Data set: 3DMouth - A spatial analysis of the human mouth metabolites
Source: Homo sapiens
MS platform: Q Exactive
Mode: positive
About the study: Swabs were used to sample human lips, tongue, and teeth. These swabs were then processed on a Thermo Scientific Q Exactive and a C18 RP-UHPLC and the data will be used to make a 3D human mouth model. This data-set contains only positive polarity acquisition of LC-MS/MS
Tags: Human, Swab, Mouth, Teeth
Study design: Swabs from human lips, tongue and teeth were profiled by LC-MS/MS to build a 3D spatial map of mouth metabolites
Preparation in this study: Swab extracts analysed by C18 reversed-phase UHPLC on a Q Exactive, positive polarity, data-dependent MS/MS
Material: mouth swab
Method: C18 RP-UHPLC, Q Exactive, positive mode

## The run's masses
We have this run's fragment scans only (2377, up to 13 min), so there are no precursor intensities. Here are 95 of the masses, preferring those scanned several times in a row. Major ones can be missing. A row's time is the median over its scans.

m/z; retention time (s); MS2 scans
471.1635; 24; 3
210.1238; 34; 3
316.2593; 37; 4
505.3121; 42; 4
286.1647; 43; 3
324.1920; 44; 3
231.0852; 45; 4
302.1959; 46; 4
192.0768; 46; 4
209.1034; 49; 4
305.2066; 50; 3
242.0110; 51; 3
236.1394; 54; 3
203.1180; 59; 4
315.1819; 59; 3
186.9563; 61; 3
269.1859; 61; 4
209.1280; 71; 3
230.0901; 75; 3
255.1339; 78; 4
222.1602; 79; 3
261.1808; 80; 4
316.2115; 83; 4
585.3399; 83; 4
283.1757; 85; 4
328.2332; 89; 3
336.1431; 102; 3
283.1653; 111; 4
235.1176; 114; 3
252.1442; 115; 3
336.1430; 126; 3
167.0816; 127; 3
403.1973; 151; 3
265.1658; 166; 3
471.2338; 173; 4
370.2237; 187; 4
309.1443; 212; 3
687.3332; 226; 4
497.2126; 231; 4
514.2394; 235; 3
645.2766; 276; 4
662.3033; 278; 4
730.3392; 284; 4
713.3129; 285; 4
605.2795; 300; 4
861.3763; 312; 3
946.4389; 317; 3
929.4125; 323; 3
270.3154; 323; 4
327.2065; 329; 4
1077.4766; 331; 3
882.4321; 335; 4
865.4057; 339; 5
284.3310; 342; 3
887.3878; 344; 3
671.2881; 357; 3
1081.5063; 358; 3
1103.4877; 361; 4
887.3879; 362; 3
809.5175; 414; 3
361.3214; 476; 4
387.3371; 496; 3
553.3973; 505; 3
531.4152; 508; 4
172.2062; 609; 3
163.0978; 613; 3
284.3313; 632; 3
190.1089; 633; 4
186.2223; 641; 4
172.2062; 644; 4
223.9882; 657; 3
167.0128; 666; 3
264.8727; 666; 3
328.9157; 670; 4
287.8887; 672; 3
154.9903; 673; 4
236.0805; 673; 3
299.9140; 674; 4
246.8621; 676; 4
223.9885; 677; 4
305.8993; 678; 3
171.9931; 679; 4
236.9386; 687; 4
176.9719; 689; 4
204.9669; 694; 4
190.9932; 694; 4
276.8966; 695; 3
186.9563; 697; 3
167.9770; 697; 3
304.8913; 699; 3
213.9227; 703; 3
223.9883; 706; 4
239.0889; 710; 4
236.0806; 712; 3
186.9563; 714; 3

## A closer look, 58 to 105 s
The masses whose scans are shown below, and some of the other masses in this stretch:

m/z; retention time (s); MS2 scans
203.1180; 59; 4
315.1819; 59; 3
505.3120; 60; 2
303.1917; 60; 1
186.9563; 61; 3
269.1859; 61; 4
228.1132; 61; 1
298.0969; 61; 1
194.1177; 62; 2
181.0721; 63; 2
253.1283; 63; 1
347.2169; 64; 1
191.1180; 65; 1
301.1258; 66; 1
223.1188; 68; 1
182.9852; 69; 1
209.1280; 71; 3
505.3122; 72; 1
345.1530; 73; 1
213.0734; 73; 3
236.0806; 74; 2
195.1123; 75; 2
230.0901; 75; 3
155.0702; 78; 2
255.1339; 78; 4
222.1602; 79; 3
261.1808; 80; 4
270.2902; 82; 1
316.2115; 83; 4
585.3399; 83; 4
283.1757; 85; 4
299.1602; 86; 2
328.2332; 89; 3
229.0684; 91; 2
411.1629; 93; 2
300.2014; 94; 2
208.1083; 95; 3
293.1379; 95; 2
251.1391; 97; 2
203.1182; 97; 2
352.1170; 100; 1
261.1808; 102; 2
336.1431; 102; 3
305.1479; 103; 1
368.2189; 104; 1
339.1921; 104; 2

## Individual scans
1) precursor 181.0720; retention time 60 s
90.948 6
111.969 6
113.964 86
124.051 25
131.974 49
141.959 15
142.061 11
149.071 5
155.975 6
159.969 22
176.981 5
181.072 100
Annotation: The ion is C7H9N4O2+. Some main peaks are unassigned, so the spectrum may be mixed.

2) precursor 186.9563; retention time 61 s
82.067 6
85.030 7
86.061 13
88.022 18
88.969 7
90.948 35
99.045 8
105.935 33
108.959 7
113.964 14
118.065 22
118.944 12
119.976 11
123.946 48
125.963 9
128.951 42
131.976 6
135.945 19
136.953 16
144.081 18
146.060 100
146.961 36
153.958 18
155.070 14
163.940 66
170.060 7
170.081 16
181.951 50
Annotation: Reads as inorganic or metal-containing ion.

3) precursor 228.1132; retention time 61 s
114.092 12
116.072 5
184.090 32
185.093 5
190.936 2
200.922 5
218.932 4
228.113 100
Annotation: Ion formula probably C13H14N3O+.

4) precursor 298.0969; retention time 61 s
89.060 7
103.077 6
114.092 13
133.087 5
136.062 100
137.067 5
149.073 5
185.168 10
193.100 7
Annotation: Likely 5'-methylthioadenosine, CSCC1OC(n2cnc3c(N)ncnc32)C(O)C1O (C11H15N5O3S, [M+H]+).
Peak formulas, by exact mass: 103.077 C5H11O2+; 114.092 C6H12NO+; 136.062 C5H6N5+ protonated adenine; 149.073 C8H9N2O+
Candidates for C11H15N5O3S [M+H]+, with the chance of each: 0.73 5'-methylthioadenosine, CSCC1OC(n2cnc3c(N)ncnc32)C(O)C1O; 0.27 not listed

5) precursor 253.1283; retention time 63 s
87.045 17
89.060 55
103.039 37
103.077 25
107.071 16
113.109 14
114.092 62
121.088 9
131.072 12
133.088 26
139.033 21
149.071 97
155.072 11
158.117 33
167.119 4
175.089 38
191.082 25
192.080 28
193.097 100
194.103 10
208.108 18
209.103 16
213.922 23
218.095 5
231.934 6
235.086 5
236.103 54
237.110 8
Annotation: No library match. Tentative formulas, best first: C11H17N4O3+, score 0.71; C9H18N4NaO3+, score 0.09. If right, neutral C11H16N4O3, [M+H]+. Assuming C11H17N4O3+: peaks explained: 236.103 C11H14N3O3+, 218.095 C11H12N3O2+, 209.103 C9H13N4O2+, 208.108 C10H14N3O2+, 193.097 C10H13N2O2+, 191.082 C10H11N2O2+, 167.119 C9H15N2O+, 158.117 C8H16NO2+, 149.071 C8H9N2O+, 131.072 C6H11O3+, 121.088 C5H13O3+, 114.092 C6H12NO+, 113.109 C6H13N2+, 107.071 C4H11O3+, 103.077 C5H11O2+, 103.039 C4H7O3+, 87.045 C4H7O2+. Precursor loses NH3 to 236.103, CH3NO to 208.108.

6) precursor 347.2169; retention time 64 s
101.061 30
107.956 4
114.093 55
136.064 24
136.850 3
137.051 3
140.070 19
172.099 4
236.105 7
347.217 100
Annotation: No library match. Tentative formulas, best first: C16H31N2O6+, score 0.27. Low-mass fragments fit 101.061 C5H9O2+.

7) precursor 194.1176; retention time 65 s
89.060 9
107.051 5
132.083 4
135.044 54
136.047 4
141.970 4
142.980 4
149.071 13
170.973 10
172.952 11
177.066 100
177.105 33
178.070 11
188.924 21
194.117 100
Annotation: The ion is C11H16NO2+. Some main peaks are unassigned, so the spectrum may be mixed.

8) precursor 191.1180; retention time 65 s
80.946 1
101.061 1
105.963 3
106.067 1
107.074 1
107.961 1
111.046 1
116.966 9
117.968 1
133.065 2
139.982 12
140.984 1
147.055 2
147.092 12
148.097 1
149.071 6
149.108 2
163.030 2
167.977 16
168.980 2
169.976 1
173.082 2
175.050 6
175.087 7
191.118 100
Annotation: Ion formula probably C11H15N2O+. This scan alone may not settle the call.

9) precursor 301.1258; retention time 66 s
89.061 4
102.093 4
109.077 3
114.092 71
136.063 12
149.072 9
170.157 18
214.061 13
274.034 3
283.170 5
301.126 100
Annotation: C13H18N4NaO3+; most likely C13H18N4O3 as [M+Na]+. No structure assigned. This ion alone may not settle the call.
Peak formulas, by exact mass: 102.093 C5H12NO+; 109.077 C6H9N2+; 114.092 C6H12NO+; 149.072 C8H9N2O+; 301.126 C13H18N4NaO3+ (precursor)

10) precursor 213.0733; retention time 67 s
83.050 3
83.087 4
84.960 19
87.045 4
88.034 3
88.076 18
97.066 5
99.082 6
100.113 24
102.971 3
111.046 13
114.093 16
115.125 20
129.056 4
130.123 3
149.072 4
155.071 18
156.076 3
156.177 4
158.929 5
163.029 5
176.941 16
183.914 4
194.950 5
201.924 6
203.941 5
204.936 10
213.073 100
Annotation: Ion formula probably C8H14NaO5+. This scan alone may not settle the call.

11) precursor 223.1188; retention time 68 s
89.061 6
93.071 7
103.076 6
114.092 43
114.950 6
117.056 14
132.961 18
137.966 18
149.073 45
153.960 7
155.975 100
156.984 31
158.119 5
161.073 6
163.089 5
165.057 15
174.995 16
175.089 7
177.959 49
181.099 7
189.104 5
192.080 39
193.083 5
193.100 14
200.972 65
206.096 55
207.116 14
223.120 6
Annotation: Ion formula probably C10H15N4O2+. Some main peaks are unassigned, so the spectrum may be mixed.

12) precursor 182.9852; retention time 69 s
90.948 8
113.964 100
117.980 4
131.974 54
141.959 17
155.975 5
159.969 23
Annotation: Reads as inorganic or metal-containing ion.

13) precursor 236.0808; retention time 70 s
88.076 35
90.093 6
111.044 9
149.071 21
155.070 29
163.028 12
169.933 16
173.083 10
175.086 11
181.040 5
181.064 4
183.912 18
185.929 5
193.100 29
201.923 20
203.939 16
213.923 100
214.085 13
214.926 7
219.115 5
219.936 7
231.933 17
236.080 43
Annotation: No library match. No formula scored well. Low-mass fragments fit 90.093 C4H12NO+, 88.076 C4H10NO+.

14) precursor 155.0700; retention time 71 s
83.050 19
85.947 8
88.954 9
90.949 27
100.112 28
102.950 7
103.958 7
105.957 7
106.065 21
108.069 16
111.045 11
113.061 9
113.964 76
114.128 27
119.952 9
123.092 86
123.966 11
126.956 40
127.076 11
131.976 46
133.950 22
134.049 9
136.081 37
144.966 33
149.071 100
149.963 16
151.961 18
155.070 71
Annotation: Ion formula probably C8H11O3+. May be an in-source fragment. Some main peaks are unassigned, so the spectrum may be mixed.

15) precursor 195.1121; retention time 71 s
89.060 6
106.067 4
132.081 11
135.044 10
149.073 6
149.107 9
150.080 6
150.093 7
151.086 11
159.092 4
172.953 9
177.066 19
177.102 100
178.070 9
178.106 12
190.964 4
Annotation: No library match. Tentative formulas, best first: C10H15N2O2+, score 0.90. If right, neutral C10H14N2O2, [M+H]+. Assuming C10H15N2O2+: fragments: 177.102 C10H13N2O+, 159.092 C10H11N2+, 151.086 C8H11N2O+, 150.093 C9H12NO+, 149.107 C9H13N2+, 149.073 C8H9N2O+, 135.044 C8H7O2+, 132.081 C9H10N+, 106.067 C7H8N+. Precursor loses H2O to 177.102.

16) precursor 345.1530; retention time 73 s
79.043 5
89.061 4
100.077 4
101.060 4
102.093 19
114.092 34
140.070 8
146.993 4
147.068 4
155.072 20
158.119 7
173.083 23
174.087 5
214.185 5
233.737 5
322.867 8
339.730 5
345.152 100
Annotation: Ion formula probably C16H25O8+. This ion alone may not settle the call.

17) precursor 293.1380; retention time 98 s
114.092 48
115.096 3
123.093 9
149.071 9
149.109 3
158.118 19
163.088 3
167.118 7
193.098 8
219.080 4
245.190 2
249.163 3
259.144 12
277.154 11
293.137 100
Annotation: Ion formula probably C15H18N4NaO+. This ion alone may not settle the call.
Peak formulas, by exact mass: 114.092 C6H12NO+; 123.093 C7H11N2+; 149.071 C8H9N2O+; 149.109 C9H13N2+; 163.088 C9H11N2O+; 167.118 C9H15N2O+; 293.137 C15H18N4NaO+ (precursor)

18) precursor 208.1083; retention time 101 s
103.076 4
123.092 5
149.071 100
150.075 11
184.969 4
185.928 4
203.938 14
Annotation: C10H14N3O2+; most likely C10H13N3O2 as [M+H]+. No structure assigned.
Peak formulas, by exact mass: 103.076 C5H11O2+; 123.092 C7H11N2+ (C3H3NO2 lost); 149.071 C8H9N2O+ (C2H5NO lost)

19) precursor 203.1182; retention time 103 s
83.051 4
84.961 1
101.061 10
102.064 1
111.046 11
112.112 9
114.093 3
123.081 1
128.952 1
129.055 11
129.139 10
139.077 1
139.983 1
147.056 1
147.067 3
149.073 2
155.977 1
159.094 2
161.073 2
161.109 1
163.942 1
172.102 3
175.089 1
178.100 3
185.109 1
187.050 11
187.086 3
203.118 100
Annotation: Ion formula probably C12H15N2O+.

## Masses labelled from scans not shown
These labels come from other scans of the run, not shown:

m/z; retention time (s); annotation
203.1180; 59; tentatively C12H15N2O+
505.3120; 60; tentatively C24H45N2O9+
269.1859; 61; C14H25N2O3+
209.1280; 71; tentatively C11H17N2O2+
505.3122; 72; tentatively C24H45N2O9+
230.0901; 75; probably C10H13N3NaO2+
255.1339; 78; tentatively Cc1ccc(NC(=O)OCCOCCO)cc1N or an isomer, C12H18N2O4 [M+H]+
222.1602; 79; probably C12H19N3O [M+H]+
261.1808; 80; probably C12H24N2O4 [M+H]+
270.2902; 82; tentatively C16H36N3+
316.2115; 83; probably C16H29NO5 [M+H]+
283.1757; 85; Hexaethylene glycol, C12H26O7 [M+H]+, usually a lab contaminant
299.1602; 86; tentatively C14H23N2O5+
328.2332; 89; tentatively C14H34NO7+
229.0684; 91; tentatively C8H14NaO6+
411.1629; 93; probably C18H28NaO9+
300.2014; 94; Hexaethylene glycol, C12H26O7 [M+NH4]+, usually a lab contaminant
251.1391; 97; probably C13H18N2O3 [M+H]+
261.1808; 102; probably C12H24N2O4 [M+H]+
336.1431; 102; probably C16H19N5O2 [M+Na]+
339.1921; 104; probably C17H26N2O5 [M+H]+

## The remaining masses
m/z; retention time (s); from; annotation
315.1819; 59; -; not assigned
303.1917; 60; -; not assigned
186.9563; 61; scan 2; probably an inorganic or metal-containing ion
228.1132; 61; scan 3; tentatively C13H14N3O+
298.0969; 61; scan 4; likely 5'-methylthioadenosine, C11H15N5O3S [M+H]+
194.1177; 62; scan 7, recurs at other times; probably C11H16NO2+ (the spectrum may be mixed) (perhaps background, or a peak's tail)
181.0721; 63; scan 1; probably C7H9N4O2+ (the spectrum may be mixed)
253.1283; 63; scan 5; not assigned
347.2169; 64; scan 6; not assigned
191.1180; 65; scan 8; tentatively C11H15N2O+
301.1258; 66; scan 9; probably C13H18N4O3 [M+Na]+
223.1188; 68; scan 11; tentatively C10H15N4O2+ (the spectrum may be mixed)
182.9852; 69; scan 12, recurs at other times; probably an inorganic or metal-containing ion (perhaps background, or a peak's tail)
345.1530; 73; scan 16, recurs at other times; tentatively C16H25O8+ (perhaps background, or a peak's tail)
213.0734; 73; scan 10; tentatively C8H14NaO5+
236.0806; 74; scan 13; not assigned
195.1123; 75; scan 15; not assigned
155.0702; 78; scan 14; tentatively C8H11O3+ (the spectrum may be mixed)
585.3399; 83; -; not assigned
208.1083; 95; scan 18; probably C10H13N3O2 [M+H]+
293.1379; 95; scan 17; tentatively C15H18N4NaO+
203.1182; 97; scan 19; tentatively C12H15N2O+
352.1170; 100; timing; probably [M+K]+ of the molecule that gives 336.1431 (C16H19N5O2)
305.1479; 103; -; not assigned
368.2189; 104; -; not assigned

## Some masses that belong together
- At 102 s, 2 masses probably come from one molecule, C16H19N5O2: 336.1431 [M+Na]+ and 352.1170 [M+K]+.